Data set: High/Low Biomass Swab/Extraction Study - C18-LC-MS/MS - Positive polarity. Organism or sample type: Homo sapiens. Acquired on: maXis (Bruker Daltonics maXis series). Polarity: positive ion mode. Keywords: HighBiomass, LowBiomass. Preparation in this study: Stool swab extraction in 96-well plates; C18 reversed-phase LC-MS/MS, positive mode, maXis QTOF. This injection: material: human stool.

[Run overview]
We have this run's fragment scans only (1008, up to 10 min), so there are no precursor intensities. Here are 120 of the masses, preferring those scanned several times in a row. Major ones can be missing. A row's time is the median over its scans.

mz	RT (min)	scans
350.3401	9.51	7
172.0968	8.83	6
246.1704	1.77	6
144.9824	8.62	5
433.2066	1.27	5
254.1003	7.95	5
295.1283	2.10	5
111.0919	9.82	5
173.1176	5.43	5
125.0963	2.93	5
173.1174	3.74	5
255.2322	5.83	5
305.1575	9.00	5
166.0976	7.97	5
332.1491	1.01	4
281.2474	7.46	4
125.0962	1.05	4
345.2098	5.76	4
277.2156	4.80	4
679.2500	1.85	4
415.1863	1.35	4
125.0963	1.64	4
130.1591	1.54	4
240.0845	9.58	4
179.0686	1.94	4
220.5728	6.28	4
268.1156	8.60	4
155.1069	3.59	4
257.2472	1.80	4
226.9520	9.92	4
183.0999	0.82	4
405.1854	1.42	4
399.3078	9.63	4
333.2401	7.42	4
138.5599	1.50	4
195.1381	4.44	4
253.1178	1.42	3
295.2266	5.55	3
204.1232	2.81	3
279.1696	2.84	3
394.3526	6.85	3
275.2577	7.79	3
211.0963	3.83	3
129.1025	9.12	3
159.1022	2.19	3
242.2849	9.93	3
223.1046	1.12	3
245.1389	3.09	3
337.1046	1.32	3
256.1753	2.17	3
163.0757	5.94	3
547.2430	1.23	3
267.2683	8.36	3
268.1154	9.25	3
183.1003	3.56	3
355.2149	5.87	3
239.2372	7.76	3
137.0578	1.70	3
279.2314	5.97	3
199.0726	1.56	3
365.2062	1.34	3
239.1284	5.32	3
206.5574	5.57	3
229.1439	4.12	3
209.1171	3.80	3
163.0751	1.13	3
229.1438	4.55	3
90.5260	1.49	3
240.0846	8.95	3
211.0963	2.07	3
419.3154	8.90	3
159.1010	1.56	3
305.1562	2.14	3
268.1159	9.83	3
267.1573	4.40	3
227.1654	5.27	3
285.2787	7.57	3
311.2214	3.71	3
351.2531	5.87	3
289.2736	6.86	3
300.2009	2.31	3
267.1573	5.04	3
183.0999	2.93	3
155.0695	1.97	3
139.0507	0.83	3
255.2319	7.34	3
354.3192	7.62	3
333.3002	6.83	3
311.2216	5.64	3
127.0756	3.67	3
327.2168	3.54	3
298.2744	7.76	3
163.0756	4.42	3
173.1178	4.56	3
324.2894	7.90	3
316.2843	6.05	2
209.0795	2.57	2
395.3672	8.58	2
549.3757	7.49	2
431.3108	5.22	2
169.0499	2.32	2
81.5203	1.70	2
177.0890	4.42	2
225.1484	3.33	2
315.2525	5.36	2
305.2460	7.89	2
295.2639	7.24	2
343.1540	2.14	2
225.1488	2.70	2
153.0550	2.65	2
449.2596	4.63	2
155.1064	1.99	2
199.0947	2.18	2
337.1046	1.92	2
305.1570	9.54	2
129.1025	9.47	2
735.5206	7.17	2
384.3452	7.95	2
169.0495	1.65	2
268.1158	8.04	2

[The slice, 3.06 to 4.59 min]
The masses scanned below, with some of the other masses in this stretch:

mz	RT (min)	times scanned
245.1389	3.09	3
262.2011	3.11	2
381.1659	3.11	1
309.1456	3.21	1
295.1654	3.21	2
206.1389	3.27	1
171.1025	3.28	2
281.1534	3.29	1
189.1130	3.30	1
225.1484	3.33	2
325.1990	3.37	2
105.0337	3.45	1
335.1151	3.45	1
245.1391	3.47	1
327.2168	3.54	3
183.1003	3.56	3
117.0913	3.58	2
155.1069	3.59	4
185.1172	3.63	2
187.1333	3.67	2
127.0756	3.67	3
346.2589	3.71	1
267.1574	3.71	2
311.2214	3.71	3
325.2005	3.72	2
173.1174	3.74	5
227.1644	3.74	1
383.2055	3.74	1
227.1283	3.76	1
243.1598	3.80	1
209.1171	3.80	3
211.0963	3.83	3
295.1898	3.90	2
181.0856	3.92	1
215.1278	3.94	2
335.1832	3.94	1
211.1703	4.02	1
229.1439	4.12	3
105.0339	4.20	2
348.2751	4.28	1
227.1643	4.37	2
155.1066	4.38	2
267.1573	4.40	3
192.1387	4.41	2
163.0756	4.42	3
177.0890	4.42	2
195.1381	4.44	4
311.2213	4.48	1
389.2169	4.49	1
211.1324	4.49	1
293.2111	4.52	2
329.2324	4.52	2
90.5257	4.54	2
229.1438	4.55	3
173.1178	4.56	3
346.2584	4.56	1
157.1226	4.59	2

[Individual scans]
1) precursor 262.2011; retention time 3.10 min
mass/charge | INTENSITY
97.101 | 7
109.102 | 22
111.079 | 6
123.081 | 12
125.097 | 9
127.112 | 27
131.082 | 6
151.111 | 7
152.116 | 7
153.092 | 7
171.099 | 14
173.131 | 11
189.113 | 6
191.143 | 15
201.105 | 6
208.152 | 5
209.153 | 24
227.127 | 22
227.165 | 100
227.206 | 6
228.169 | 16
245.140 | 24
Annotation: C13H28NO4+; most likely C13H24O4 as [M+NH4]+. No structure assigned. (p = 0.94).
Annotated peaks:
- 97.101 C7H13+
- 109.102 C8H13+
- 111.079 C7H11O+
- 123.081 C8H11O+
- 125.097 C8H13O+
- 127.112 C8H15O+
- 151.111 C10H15O+
- 189.113 C9H17O4+ (C4H11N lost)
- 191.143 C13H19O+
- 209.153 C13H21O2+ (2 H2O + NH3 lost)
- 227.165 C13H23O3+ (H2O + NH3 lost)

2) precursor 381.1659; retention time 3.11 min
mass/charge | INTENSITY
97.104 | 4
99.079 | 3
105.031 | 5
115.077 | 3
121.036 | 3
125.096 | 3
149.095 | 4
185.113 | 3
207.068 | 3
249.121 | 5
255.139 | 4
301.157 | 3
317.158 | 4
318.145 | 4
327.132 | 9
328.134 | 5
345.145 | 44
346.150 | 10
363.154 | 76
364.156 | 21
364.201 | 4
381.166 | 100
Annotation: Formula candidates: C18H25N2O7+, score 0.67. Top candidate: [M+H]+ of C18H24N2O7. Under C18H25N2O7+: fragment formulas: 363.154 C18H23N2O6+, 345.145 C18H21N2O5+, 327.132 C18H19N2O4+, 301.157 C17H21N2O3+, 255.139 C17H19O2+, 149.095 C10H13O+, 125.096 C8H13O+, 115.077 C6H11O2+, 105.031 C2H5N2O3+, 99.079 C6H11O+. Precursor loses H2O to 363.154, 2 H2O to 345.145, 3 H2O to 327.132.

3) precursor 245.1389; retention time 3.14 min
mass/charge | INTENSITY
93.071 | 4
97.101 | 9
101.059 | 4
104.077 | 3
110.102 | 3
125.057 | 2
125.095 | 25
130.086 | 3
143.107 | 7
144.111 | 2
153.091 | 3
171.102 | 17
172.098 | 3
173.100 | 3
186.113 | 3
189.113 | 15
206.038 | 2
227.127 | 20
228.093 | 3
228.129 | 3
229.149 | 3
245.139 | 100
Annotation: Composition C12H21O5+; not identified further. (p = 0.94).
Annotated peaks:
- 93.071 C7H9+
- 97.101 C7H13+
- 101.059 C5H9O2+
- 125.095 C8H13O+
- 143.107 C8H15O2+
- 153.091 C9H13O2+ (C3H8O3 lost)
- 171.102 C9H15O3+ (C3H6O2 lost)
- 189.113 C9H17O4+ (C3H4O lost)
- 227.127 C12H19O4+ (H2O lost)
- 245.139 precursor

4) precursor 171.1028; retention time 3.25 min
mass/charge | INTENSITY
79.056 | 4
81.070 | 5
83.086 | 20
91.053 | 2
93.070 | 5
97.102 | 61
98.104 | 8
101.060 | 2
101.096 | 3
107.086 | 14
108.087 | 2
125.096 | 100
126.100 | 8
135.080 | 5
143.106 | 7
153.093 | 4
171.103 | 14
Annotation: Composition C9H15O3+; not identified further. (p = 0.98).
Annotated peaks:
- 81.070 C6H9+ (C3H6O3 lost)
- 83.086 C6H11+ (C3H4O3 lost)
- 93.070 C7H9+ (C2H6O3 lost)
- 97.102 C7H13+ (C2H2O3 lost)
- 107.086 C8H11+ (CH2O2 + H2O lost)
- 125.096 C8H13O+ (CH2O2 lost)
- 135.080 C9H11O+ (2 H2O lost)
- 143.106 C8H15O2+ (CO lost)
- 171.103 precursor

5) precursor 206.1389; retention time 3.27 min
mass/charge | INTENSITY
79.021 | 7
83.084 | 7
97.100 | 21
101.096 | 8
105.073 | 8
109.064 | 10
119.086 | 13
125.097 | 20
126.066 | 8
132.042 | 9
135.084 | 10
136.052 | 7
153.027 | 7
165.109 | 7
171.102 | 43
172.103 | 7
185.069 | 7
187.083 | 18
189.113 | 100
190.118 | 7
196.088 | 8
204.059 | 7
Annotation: Composition C9H20NO4+; not identified further. (p = 0.98).
Annotated peaks:
- 83.084 C6H11+
- 101.096 C6H13O+
- 109.064 C7H9O+
- 125.097 C8H13O+
- 171.102 C9H15O3+ (H2O + NH3 lost)
- 189.113 C9H17O4+ (NH3 lost)

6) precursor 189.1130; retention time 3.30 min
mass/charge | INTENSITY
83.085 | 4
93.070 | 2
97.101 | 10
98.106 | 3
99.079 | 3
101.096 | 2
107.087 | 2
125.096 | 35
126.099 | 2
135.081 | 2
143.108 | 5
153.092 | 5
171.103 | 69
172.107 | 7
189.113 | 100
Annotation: C9H16O4, seen as [M+H]+. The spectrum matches Azelaic acid, O=C(O)CCCCCCCC(=O)O (MSI level 2). Compound class: Lipids and lipid-like molecules / Fatty Acyls.
Annotated peaks:
- 83.085 C6H11+
- 93.070 C7H9+
- 97.101 C7H13+ (C2H4O4 lost)
- 101.096 C6H13O+ (C3H4O3 lost)
- 107.087 C8H11+
- 125.096 C8H13O+ (CH2O2 + H2O lost)
- 135.081 C9H11O+ (3 H2O lost)
- 143.108 C8H15O2+ (CH2O2 lost)
- 153.092 C9H13O2+ (2 H2O lost)
- 171.103 C9H15O3+ (H2O lost)
- 189.113 precursor

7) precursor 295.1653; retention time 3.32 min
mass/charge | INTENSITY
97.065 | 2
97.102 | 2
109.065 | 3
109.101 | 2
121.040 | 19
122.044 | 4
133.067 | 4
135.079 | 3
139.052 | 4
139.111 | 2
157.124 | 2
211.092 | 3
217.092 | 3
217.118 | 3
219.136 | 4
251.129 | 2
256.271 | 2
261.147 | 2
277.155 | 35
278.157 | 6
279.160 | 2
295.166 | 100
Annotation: Formula C15H22N2O4 ([M+H]+), rings plus double bonds: 6. No structure assigned.
Annotated peaks:
- 97.065 C6H9O+
- 97.102 C7H13+
- 109.065 C7H9O+
- 109.101 C8H13+
- 121.040 C6H5N2O+
- 135.079 C9H11O+
- 139.052 C6H7N2O2+
- 139.111 C9H15O+
- 157.124 C9H17O2+
- 217.118 C9H17N2O4+ (C6H6 lost)
- 251.129 C14H19O4+ (CH4N2 lost)
- 277.155 C15H21N2O3+ (H2O lost)
- 295.166 precursor

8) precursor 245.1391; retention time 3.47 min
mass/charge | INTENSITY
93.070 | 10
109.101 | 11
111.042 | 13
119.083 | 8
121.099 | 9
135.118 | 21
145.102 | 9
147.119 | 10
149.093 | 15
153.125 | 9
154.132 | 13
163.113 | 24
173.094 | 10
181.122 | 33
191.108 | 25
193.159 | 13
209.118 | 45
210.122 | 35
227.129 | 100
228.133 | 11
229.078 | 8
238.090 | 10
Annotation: Composition C12H21O5+; not identified further. (p = 0.92).
Annotated peaks:
- 93.070 C7H9+
- 109.101 C8H13+
- 135.118 C10H15+
- 145.102 C11H13+
- 163.113 C11H15O+
- 181.122 C11H17O2+ (CH2O2 + H2O lost)
- 191.108 C12H15O2+ (3 H2O lost)
- 209.118 C12H17O3+ (2 H2O lost)
- 227.129 C12H19O4+ (H2O lost)

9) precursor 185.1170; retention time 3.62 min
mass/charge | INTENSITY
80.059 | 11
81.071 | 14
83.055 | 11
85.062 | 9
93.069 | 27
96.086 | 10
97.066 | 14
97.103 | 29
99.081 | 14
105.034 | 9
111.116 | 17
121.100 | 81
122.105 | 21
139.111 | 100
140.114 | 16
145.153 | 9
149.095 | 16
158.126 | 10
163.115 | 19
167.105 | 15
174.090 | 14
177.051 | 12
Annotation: Composition C10H17O3+; not identified further. (p = 0.99).
Annotated peaks:
- 81.071 C6H9+
- 93.069 C7H9+ (C3H8O3 lost)
- 97.066 C6H9O+ (C4H8O2 lost)
- 99.081 C6H11O+ (C4H6O2 lost)
- 105.034 C7H5O+
- 111.116 C8H15+ (C2H2O3 lost)
- 121.100 C9H13+ (CH2O2 + H2O lost)
- 139.111 C9H15O+ (CH2O2 lost)

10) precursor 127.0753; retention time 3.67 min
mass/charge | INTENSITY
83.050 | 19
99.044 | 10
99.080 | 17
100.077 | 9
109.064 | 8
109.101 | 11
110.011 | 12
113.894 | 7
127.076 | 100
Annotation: Composition C7H11O2+; not identified further. (p = 0.99).
Annotated peaks:
- 83.050 C5H7O+ (C2H4O lost)
- 99.044 C5H7O2+ (C2H4 lost)
- 99.080 C6H11O+ (CO lost)
- 109.064 C7H9O+ (H2O lost)
- 127.076 precursor

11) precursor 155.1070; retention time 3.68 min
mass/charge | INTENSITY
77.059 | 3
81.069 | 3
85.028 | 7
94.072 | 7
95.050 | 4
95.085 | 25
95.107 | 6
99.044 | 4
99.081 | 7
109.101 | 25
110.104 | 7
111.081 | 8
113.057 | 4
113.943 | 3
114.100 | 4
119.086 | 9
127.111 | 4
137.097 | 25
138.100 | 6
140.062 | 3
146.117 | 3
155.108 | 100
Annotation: Composition C9H15O2+; not identified further. (p = 1.00).
Annotated peaks:
- 77.059 C3H9O2+ (C6H6 lost)
- 81.069 C6H9+ (C3H6O2 lost)
- 85.028 C4H5O2+ (C5H10 lost)
- 95.050 C6H7O+ (C3H8O lost)
- 95.085 C7H11+ (C2H4O2 lost)
- 99.044 C5H7O2+ (C4H8 lost)
- 99.081 C6H11O+ (C3H4O lost)
- 109.101 C8H13+ (CH2O2 lost)
- 111.081 C7H11O+ (C2H4O lost)
- 119.086 C9H11+ (2 H2O lost)
- 127.111 C8H15O+ (CO lost)
- 137.097 C9H13O+ (H2O lost)
- 155.108 precursor

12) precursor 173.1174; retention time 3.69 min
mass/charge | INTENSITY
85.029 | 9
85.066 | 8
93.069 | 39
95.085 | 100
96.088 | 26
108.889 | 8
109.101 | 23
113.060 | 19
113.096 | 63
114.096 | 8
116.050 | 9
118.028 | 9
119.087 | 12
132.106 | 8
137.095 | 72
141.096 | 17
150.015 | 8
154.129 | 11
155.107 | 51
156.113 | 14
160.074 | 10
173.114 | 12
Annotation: Composition C9H17O3+; not identified further. (p = 1.00).
Annotated peaks:
- 85.029 C4H5O2+ (C5H12O lost)
- 85.066 C5H9O+ (C4H8O2 lost)
- 93.069 C7H9+
- 95.085 C7H11+ (C2H6O3 lost)
- 109.101 C8H13+ (CH2O2 + H2O lost)
- 113.060 C6H9O2+ (C3H8O lost)
- 113.096 C7H13O+ (C2H4O2 lost)
- 119.087 C9H11+ (3 H2O lost)
- 137.095 C9H13O+ (2 H2O lost)
- 155.107 C9H15O2+ (H2O lost)

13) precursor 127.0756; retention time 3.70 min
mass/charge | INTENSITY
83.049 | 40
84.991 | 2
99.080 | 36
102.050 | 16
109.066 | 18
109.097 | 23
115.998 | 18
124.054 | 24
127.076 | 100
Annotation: Composition C7H11O2+; not identified further. (p = 0.93).
Annotated peaks:
- 83.049 C5H7O+ (C2H4O lost)
- 99.080 C6H11O+ (CO lost)
- 109.066 C7H9O+ (H2O lost)
- 127.076 precursor

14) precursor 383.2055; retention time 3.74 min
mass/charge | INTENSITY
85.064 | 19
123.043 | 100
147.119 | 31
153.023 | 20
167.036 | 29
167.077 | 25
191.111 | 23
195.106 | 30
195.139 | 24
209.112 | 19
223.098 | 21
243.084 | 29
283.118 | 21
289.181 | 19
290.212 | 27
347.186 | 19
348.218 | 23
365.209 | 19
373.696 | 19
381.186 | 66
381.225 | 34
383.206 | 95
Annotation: Precursor loses 2 H2O to 347.186.

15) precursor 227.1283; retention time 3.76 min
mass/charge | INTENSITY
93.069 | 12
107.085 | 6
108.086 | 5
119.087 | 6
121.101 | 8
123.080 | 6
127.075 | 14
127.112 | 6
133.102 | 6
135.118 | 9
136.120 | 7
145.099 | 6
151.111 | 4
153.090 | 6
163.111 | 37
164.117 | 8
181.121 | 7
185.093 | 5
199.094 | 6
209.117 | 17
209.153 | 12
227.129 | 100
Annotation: Composition C12H19O4+; not identified further. (p = 0.98).
Annotated peaks:
- 93.069 C7H9+
- 107.085 C8H11+
- 119.087 C9H11+
- 121.101 C9H13+
- 123.080 C8H11O+
- 127.075 C7H11O2+
- 127.112 C8H15O+
- 133.102 C10H13+ (C2H6O4 lost)
- 135.118 C10H15+ (C2H4O4 lost)
- 151.111 C10H15O+ (C2H4O3 lost)
- 153.090 C9H13O2+ (C3H6O2 lost)
- 163.111 C11H15O+ (CH2O2 + H2O lost)
- 181.121 C11H17O2+ (CH2O2 lost)
- 209.117 C12H17O3+ (H2O lost)
- 227.129 precursor

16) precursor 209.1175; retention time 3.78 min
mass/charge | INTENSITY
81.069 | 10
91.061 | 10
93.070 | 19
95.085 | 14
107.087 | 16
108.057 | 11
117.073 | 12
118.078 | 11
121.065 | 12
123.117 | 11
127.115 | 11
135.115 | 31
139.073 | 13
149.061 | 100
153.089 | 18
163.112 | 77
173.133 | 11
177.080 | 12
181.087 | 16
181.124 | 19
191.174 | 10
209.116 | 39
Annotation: Composition C12H17O3+; not identified further. (p = 0.98).
Annotated peaks:
- 81.069 C6H9+
- 93.070 C7H9+
- 95.085 C7H11+
- 107.087 C8H11+
- 121.065 C8H9O+ (C4H8O2 lost)
- 123.117 C9H15+ (C3H2O3 lost)
- 149.061 C9H9O2+ (C3H8O lost)
- 163.112 C11H15O+ (CH2O2 lost)
- 181.087 C10H13O3+ (C2H4 lost)
- 181.124 C11H17O2+ (CO lost)
- 209.116 precursor

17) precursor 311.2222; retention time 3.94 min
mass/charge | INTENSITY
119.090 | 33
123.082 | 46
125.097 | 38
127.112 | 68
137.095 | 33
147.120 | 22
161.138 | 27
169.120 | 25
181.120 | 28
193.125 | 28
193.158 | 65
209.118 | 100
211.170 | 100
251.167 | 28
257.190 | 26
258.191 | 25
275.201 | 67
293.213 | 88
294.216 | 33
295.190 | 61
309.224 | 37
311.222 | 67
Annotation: Tentative composition C18H31O4+. (p = 0.87).
Annotated peaks:
- 123.082 C8H11O+
- 125.097 C8H13O+
- 127.112 C8H15O+
- 137.095 C9H13O+
- 193.158 C13H21O+
- 209.118 C12H17O3+
- 211.170 C13H23O2+
- 251.167 C15H23O3+ (C3H8O lost)
- 257.190 C18H25O+ (3 H2O lost)
- 275.201 C18H27O2+ (2 H2O lost)
- 293.213 C18H29O3+ (H2O lost)
- 295.190 C17H27O4+ (CH4 lost)
- 311.222 precursor

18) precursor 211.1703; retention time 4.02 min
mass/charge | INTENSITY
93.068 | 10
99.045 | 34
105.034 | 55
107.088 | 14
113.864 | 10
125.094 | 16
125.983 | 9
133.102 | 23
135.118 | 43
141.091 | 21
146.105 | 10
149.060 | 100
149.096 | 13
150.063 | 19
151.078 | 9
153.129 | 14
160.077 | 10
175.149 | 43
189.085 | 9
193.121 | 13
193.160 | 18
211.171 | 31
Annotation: C13H23O2+; most likely C13H22O2 as [M+H]+. No structure assigned.

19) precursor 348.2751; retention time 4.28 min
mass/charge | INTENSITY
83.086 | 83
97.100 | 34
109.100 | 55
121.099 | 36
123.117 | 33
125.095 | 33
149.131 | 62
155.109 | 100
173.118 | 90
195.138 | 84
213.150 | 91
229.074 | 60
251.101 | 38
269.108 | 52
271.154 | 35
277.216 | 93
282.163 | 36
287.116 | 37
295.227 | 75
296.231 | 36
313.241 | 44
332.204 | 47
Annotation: C18H38NO5+; most likely C18H34O5 as [M+NH4]+. No structure assigned. Much of the strong signal is not assigned to this ion.

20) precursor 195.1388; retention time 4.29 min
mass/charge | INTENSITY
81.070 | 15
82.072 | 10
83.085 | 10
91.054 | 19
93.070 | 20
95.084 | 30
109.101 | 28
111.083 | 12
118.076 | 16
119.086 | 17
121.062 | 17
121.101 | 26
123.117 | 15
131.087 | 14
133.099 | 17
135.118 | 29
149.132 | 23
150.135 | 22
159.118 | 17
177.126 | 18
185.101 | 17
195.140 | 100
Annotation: Composition C12H19O2+; not identified further. (p = 1.00).
Annotated peaks:
- 81.070 C6H9+
- 83.085 C6H11+
- 91.054 C7H7+
- 93.070 C7H9+
- 95.084 C7H11+
- 109.101 C8H13+ (C4H6O2 lost)
- 119.086 C9H11+ (C3H8O2 lost)
- 121.101 C9H13+ (C3H6O2 lost)
- 123.117 C9H15+ (C3H4O2 lost)
- 131.087 C10H11+
- 135.118 C10H15+ (C2H4O2 lost)
- 149.132 C11H17+ (CH2O2 lost)
- 159.118 C12H15+ (2 H2O lost)
- 177.126 C12H17O+ (H2O lost)
- 195.140 precursor

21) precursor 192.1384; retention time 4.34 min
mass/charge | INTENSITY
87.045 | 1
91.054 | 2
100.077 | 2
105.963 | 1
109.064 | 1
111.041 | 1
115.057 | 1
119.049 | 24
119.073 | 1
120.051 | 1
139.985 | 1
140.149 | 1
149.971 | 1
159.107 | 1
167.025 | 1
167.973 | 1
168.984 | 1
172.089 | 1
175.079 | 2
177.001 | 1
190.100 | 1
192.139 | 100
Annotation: Composition C12H18NO+; not identified further. (p = 1.00). Likely class: Benzene and substituted derivatives.
Annotated peaks:
- 91.054 C7H7+
- 109.064 C7H9O+ (C5H9N lost)
- 119.049 C8H7O+ (C4H11N lost)
- 192.139 precursor

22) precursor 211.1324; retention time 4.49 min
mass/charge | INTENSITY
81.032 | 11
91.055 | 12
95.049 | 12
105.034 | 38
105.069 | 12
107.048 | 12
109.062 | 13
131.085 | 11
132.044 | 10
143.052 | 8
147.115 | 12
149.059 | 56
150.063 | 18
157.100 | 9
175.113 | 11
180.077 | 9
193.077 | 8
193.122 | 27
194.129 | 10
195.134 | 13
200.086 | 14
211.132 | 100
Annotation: Composition C12H19O3+; not identified further. (p = 0.97).
Annotated peaks:
- 81.032 C5H5O+
- 91.055 C7H7+
- 95.049 C6H7O+
- 105.034 C7H5O+
- 105.069 C8H9+
- 107.048 C7H7O+
- 131.085 C10H11+
- 149.059 C9H9O2+
- 157.100 C12H13+ (3 H2O lost)
- 175.113 C12H15O+ (2 H2O lost)
- 193.122 C12H17O2+ (H2O lost)
- 211.132 precursor

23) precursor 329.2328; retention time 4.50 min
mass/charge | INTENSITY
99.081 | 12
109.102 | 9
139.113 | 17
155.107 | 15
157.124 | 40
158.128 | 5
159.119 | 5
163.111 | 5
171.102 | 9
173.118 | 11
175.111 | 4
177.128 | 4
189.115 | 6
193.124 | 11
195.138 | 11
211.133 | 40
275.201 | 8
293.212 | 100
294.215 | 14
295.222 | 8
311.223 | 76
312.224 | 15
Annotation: Composition C18H33O5+; not identified further. (p = 1.00).
Annotated peaks:
- 99.081 C6H11O+
- 109.102 C8H13+
- 139.113 C9H15O+
- 155.107 C9H15O2+
- 157.124 C9H17O2+
- 163.111 C11H15O+
- 171.102 C9H15O3+
- 173.118 C9H17O3+
- 175.111 C12H15O+
- 177.128 C12H17O+
- 195.138 C12H19O2+
- 211.133 C12H19O3+
- 275.201 C18H27O2+ (3 H2O lost)
- 293.212 C18H29O3+ (2 H2O lost)
- 311.223 C18H31O4+ (H2O lost)

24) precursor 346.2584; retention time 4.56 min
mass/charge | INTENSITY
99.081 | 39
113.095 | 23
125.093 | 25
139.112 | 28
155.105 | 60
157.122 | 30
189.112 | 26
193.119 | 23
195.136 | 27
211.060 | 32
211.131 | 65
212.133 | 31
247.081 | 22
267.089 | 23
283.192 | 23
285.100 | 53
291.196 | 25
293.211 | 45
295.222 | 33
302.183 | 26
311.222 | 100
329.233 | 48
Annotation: Tentative composition C18H36NO5+. This ion alone may not settle the call. Much of the strong signal is not assigned to this ion.

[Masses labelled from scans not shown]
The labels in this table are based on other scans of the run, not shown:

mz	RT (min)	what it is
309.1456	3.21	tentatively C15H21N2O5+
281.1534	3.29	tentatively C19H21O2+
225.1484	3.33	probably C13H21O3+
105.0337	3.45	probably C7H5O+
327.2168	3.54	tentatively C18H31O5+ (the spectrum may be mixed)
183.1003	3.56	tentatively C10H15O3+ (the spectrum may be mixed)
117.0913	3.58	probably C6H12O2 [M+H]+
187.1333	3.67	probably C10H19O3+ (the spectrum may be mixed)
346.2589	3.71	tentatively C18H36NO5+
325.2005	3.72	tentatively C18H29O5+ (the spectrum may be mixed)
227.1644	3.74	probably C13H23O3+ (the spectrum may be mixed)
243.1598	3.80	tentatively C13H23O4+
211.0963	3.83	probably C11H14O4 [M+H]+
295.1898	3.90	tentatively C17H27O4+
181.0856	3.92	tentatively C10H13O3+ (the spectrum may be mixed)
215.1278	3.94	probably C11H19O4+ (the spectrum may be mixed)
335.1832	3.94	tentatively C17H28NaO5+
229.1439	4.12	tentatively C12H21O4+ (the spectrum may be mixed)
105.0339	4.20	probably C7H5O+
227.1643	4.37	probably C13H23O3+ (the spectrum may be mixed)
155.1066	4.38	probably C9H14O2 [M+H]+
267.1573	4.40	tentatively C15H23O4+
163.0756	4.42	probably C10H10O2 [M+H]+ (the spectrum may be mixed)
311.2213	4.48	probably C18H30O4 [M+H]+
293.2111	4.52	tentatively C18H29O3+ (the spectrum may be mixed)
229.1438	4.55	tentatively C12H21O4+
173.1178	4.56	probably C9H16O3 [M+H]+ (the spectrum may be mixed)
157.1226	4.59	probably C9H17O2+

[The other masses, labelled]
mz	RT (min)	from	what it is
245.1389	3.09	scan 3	C12H21O5+
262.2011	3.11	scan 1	probably C13H24O4 [M+NH4]+
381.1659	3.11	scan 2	unknown
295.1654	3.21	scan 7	probably C15H22N2O4 [M+H]+
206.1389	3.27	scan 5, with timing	probably [M+NH4]+ of the molecule that gives 189.1130 (putatively Azelaic acid)
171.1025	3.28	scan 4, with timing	probably [M+H-H2O]+ of the molecule that gives 189.1130 (putatively Azelaic acid)
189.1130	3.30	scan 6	putatively Azelaic acid, C9H16O4 [M+H]+
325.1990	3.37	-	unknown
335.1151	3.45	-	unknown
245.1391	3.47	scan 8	C12H21O5+
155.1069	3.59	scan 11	C9H15O2+
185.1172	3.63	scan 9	C10H17O3+
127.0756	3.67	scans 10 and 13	C7H11O2+
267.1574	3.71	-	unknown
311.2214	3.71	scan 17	tentatively C18H31O4+
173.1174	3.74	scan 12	C9H17O3+
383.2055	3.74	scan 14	unknown
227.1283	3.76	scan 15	C12H19O4+
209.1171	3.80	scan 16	C12H17O3+
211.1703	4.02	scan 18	probably C13H22O2 [M+H]+
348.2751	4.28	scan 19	probably C18H34O5 [M+NH4]+ (the spectrum may be mixed)
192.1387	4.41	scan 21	C12H18NO+
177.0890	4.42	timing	probably [M+Na]+ of the molecule that gives 155.1066 (C9H14O2)
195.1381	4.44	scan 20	C12H19O2+
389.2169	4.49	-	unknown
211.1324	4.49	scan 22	C12H19O3+
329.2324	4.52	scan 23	C18H33O5+
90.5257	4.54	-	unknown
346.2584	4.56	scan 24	tentatively C18H36NO5+ (the spectrum may be mixed)

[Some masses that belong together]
- At 3.30 min, 3 masses probably come from one molecule, putatively Azelaic acid (C9H16O4): 189.1130 [M+H]+, 206.1389 [M+NH4]+ and 171.1025 [M+H-H2O]+.
- At 4.38 min, 2 masses probably come from one molecule, C9H14O2: 155.1066 [M+H]+ and 177.0890 [M+Na]+.